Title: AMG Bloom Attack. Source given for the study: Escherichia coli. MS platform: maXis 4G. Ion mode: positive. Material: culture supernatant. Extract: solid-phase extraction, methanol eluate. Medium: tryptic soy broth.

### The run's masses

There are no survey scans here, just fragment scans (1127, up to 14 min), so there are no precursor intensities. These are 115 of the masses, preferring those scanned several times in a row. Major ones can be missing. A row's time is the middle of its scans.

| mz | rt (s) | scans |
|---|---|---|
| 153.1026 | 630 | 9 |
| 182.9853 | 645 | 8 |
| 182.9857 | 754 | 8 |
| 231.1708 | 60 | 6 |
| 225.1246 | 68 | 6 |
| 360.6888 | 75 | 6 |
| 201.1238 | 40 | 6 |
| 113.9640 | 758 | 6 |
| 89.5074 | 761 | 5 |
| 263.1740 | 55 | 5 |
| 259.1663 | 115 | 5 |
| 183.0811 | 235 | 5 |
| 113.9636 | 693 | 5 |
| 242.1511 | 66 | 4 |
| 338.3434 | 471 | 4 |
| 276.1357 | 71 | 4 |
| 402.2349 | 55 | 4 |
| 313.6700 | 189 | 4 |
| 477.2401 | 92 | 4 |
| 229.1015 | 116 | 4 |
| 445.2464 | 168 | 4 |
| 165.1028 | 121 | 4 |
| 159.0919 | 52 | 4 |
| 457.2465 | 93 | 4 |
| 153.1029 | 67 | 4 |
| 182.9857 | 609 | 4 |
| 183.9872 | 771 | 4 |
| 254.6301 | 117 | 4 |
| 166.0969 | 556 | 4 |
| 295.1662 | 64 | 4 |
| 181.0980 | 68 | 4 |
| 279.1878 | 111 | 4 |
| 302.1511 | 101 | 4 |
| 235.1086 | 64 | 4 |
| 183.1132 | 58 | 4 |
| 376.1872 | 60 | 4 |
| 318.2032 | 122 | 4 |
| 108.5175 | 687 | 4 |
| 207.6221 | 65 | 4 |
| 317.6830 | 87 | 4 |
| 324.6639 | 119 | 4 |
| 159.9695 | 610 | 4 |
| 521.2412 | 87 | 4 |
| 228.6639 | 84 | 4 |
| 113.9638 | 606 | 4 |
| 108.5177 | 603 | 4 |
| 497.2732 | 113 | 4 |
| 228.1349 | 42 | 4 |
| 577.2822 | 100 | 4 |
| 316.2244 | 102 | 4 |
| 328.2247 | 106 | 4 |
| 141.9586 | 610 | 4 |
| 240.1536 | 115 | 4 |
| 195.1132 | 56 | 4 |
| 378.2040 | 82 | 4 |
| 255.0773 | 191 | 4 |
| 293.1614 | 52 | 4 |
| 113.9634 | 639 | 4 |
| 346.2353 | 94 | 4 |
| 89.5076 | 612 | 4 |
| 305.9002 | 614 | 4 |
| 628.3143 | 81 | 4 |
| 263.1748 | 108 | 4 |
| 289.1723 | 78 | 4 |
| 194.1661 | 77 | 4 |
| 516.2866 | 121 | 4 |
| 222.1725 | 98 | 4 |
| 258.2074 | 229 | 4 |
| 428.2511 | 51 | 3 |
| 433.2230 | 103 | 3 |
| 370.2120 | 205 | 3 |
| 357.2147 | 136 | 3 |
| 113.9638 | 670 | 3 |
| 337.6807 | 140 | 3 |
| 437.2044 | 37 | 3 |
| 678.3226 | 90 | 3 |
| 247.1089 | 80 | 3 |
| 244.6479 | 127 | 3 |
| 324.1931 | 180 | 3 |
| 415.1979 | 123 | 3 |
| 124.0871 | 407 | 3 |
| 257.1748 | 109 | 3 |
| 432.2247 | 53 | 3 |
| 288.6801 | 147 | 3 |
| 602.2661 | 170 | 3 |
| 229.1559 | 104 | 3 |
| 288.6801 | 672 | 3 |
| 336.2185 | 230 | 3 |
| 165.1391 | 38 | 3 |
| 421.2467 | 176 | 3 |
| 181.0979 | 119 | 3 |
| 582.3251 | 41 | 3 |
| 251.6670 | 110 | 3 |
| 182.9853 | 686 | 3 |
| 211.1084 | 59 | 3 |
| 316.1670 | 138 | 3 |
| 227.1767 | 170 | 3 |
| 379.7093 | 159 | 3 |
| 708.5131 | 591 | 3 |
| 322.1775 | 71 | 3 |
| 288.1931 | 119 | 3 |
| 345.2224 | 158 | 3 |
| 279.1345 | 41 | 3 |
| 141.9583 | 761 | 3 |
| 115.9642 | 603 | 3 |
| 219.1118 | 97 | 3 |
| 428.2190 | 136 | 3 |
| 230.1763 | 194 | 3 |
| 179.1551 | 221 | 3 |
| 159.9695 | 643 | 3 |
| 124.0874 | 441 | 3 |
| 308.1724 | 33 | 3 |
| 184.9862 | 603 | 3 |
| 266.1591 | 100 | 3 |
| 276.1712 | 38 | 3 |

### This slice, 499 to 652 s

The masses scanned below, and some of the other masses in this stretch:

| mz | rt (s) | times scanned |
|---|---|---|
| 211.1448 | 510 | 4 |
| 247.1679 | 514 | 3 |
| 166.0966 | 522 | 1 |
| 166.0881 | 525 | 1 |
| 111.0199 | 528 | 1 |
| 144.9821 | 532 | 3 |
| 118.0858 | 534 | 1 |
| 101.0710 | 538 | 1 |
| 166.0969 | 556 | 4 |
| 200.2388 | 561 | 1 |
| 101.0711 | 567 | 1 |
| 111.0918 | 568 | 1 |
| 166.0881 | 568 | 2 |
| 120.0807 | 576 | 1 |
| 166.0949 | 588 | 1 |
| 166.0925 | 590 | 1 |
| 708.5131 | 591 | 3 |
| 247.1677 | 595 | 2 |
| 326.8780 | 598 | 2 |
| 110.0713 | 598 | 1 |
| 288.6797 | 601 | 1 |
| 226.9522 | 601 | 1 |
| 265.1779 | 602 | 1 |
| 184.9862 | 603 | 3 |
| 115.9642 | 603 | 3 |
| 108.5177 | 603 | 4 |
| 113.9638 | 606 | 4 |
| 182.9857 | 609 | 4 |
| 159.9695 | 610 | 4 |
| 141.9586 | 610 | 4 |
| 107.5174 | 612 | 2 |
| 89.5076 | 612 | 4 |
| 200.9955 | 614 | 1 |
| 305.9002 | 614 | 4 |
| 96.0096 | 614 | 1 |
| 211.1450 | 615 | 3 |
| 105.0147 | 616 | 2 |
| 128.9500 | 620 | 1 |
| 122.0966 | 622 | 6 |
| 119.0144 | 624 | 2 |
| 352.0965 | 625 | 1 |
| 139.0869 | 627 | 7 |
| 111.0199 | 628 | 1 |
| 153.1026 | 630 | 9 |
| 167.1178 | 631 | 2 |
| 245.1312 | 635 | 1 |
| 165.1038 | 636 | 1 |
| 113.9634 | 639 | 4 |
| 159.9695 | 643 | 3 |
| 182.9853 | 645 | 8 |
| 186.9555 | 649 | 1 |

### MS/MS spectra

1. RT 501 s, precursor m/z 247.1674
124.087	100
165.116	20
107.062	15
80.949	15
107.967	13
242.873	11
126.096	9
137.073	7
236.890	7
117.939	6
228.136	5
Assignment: Ion formula C12H19N6+; adduct and structure open. A better scan would help confirm this. Estimated probability 0.93.
Peak formulas, by exact mass:
124.087: C6H10N3+

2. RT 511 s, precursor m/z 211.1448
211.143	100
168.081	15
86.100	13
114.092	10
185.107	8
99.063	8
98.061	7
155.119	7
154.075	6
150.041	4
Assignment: Ion formula C11H19N2O2+; adduct and structure open. A better scan would help confirm this.

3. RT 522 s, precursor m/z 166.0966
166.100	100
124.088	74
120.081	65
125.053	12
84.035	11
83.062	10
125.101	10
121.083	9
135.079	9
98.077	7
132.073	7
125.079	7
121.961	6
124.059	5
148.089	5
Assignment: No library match. Ranked ion formulas (unconfirmed): C8H12N3O+, score 0.69. If right, neutral C8H11N3O, [M+H]+. Assuming C8H12N3O+: fragments: 148.089 C8H10N3+, 124.088 C6H10N3+, 83.062 C4H7N2+.

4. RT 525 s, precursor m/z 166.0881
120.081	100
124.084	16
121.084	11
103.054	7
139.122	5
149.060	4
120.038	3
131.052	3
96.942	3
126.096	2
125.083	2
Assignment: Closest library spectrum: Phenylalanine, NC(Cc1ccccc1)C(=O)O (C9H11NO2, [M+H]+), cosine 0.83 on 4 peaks; too weak to name it. No formula scored well.

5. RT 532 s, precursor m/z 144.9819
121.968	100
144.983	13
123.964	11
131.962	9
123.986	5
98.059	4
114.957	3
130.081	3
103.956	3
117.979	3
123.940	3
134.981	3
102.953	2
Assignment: Likely inorganic or metal-containing ion. Estimated probability 0.80.

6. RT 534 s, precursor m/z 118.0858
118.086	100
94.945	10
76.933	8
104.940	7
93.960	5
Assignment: Ion formula C5H12NO2+; adduct and structure open. A better scan would help confirm this.

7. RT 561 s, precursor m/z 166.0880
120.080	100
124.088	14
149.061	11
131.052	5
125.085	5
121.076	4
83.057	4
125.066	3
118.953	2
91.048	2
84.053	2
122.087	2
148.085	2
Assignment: Tentatively Phenylalanine, NC(Cc1ccccc1)C(=O)O (C9H11NO2, [M+H]+). A better scan would help confirm this. Estimated probability 0.63.
Peak formulas, by exact mass:
120.080: C8H10N+ (CH2O2 lost)
149.061: C9H9O2+ (NH3 lost)
Chance of each structure for C9H11NO2 [M+H]+:
Phenylalanine, NC(Cc1ccccc1)C(=O)O: 63%
none of these: 37%

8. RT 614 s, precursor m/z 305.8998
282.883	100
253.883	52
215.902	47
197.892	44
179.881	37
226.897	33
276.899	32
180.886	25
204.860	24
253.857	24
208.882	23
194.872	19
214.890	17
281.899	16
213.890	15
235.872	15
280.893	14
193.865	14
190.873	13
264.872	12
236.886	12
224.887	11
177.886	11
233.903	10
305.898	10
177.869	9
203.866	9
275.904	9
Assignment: Likely inorganic or metal-containing ion. A better scan would help confirm this. Estimated probability 0.78.

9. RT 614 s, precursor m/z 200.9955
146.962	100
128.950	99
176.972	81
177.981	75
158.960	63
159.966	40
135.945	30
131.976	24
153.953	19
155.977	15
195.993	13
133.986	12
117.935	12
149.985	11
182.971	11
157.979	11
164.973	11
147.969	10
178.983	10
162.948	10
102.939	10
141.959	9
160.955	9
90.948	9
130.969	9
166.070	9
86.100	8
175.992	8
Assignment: Likely inorganic or metal-containing ion. Estimated probability 0.80.

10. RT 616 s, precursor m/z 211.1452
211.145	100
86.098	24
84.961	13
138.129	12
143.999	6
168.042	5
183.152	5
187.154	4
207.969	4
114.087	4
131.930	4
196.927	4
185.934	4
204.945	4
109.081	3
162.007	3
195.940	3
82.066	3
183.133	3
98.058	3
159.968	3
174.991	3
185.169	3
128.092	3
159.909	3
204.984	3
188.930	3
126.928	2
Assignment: Best ion formula, uncertain: C11H19N2O2+.

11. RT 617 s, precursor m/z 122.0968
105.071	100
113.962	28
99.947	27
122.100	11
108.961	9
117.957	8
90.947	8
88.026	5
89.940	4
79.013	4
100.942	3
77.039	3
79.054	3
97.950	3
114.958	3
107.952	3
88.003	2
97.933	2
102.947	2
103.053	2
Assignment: Ion formula C8H12N+; adduct and structure open. Estimated probability 0.98. Class: Benzene and substituted derivatives.
Peak formulas, by exact mass:
105.071: C8H9+ (NH3 lost)

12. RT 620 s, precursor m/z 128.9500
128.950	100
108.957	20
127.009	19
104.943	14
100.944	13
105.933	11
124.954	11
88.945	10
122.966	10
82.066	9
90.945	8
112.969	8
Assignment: Best ion formula, uncertain: C2H3Cl2O2+. A better scan would help confirm this.

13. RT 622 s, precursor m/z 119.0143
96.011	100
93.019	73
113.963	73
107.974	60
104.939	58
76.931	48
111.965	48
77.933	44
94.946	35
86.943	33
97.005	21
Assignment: Likely inorganic or metal-containing ion. A better scan would help confirm this. Estimated probability 0.67.

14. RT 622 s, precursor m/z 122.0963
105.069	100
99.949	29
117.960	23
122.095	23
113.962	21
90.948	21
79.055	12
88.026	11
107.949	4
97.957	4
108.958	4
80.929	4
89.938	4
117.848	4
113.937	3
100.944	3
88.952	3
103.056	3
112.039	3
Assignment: Ion formula C8H12N+; adduct and structure open. Estimated probability 0.98.
Peak formulas, by exact mass:
79.055: C6H7+ (C2H5N lost)
105.069: C8H9+ (NH3 lost)
122.095: C8H12N+ precursor

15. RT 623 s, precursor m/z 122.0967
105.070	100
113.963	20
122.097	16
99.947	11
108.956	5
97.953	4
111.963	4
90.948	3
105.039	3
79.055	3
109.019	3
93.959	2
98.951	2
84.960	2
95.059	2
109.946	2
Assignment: Ion formula C8H12N+; adduct and structure open. A better scan would help confirm this. Estimated probability 0.96.
Peak formulas, by exact mass:
105.070: C8H9+ (NH3 lost)
122.097: C8H12N+ precursor

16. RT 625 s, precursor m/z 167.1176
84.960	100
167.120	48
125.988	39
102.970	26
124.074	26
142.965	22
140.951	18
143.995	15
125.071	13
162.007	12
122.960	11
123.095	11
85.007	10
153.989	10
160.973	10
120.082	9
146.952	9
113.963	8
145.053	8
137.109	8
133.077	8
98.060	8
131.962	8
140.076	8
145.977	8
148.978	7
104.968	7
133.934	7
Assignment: Best ion formula, uncertain: C9H15N2O+. A better scan would help confirm this. Some main peaks are unassigned, so the spectrum may be mixed.

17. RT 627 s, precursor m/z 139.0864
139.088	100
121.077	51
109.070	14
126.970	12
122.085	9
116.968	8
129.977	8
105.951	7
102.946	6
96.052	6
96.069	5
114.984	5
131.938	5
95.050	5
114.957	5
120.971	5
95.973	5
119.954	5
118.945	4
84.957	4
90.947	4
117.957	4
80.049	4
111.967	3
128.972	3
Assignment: Best ion formula, uncertain: C7H11N2O+.

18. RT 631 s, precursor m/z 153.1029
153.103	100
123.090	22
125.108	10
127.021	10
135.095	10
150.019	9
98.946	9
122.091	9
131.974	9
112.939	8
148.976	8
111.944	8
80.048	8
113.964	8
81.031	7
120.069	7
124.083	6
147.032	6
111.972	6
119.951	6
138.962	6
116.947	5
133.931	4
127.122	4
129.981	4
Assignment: Best ion formula, uncertain: C8H13N2O+. A better scan would help confirm this.

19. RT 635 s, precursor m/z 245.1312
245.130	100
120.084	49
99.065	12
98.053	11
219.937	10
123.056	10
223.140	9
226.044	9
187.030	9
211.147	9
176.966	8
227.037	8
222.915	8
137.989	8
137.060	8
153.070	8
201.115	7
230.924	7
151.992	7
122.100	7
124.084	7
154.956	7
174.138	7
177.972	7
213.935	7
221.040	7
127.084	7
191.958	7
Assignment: Best ion formula, uncertain: C14H17N2O2+. A better scan would help confirm this.

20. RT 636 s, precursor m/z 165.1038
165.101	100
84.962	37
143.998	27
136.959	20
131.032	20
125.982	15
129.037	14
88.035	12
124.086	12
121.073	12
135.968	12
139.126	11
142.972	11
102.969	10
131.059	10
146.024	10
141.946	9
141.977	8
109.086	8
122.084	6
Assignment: Best ion formula, uncertain: C9H13N2O+. A better scan would help confirm this. Some main peaks are unassigned, so the spectrum may be mixed.

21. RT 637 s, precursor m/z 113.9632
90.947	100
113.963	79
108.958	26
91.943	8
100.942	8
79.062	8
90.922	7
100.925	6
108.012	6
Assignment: Likely inorganic or metal-containing ion. Estimated probability 0.80.

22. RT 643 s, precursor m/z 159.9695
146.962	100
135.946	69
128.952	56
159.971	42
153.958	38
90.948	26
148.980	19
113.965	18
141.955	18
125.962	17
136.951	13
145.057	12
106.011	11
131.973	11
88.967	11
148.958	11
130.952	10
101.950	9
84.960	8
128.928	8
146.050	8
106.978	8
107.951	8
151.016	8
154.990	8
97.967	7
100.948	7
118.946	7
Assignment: Likely inorganic or metal-containing ion. A better scan would help confirm this. Estimated probability 0.78.

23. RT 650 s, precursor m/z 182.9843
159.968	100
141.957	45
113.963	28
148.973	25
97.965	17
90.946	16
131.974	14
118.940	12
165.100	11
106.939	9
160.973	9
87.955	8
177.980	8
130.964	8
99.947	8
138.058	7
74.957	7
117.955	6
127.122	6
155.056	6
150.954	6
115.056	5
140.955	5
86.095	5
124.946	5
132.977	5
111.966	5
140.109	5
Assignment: Likely inorganic or metal-containing ion. Estimated probability 0.80.

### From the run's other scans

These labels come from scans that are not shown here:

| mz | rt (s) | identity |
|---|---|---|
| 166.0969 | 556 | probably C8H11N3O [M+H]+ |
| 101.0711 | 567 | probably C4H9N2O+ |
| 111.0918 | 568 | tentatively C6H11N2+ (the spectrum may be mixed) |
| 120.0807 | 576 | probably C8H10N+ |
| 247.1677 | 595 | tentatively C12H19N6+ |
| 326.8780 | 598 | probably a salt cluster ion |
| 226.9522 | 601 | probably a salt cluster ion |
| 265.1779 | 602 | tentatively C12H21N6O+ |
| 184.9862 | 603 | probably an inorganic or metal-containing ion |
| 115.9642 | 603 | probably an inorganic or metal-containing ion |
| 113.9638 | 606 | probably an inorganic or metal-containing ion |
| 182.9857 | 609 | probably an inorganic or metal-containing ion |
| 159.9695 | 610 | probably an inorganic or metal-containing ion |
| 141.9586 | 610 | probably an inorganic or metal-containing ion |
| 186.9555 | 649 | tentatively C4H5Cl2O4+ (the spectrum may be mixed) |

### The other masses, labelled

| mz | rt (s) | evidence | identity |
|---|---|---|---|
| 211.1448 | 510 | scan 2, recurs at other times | probably C11H19N2O2+ (perhaps background, or a peak's tail) |
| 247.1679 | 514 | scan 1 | probably C12H19N6+ |
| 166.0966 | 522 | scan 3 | unknown |
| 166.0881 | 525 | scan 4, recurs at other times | unknown (perhaps background, or a peak's tail) |
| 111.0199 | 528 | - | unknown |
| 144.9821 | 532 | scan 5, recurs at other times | probably an inorganic or metal-containing ion (perhaps background, or a peak's tail) |
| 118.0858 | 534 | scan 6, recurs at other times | probably C5H12NO2+ (perhaps background, or a peak's tail) |
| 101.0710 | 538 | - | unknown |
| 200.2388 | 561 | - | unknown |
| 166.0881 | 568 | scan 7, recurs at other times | tentatively Phenylalanine, C9H11NO2 [M+H]+ (perhaps background, or a peak's tail) |
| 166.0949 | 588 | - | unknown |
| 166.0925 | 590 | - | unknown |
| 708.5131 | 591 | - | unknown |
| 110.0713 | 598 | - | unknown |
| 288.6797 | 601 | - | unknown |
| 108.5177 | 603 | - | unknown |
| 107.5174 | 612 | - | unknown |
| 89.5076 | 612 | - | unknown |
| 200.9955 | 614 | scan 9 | probably an inorganic or metal-containing ion |
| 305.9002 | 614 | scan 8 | probably an inorganic or metal-containing ion |
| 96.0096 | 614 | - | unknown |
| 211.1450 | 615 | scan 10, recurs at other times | tentatively C11H19N2O2+ (perhaps background, or a peak's tail) |
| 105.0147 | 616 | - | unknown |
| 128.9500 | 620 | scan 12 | tentatively C2H3Cl2O2+ |
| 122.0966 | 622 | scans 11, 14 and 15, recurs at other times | C8H12N+ (perhaps background, or a peak's tail) |
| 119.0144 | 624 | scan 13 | probably an inorganic or metal-containing ion |
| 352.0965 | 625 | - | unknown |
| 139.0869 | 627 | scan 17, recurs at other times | tentatively C7H11N2O+ (perhaps background, or a peak's tail) |
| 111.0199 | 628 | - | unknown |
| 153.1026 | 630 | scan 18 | tentatively C8H13N2O+ |
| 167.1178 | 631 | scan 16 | tentatively C9H15N2O+ (the spectrum may be mixed) |
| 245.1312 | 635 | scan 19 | tentatively C14H17N2O2+ |
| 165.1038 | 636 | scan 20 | tentatively C9H13N2O+ (the spectrum may be mixed) |
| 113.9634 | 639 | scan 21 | probably an inorganic or metal-containing ion |
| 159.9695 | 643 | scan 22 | probably an inorganic or metal-containing ion |
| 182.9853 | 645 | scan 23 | probably an inorganic or metal-containing ion |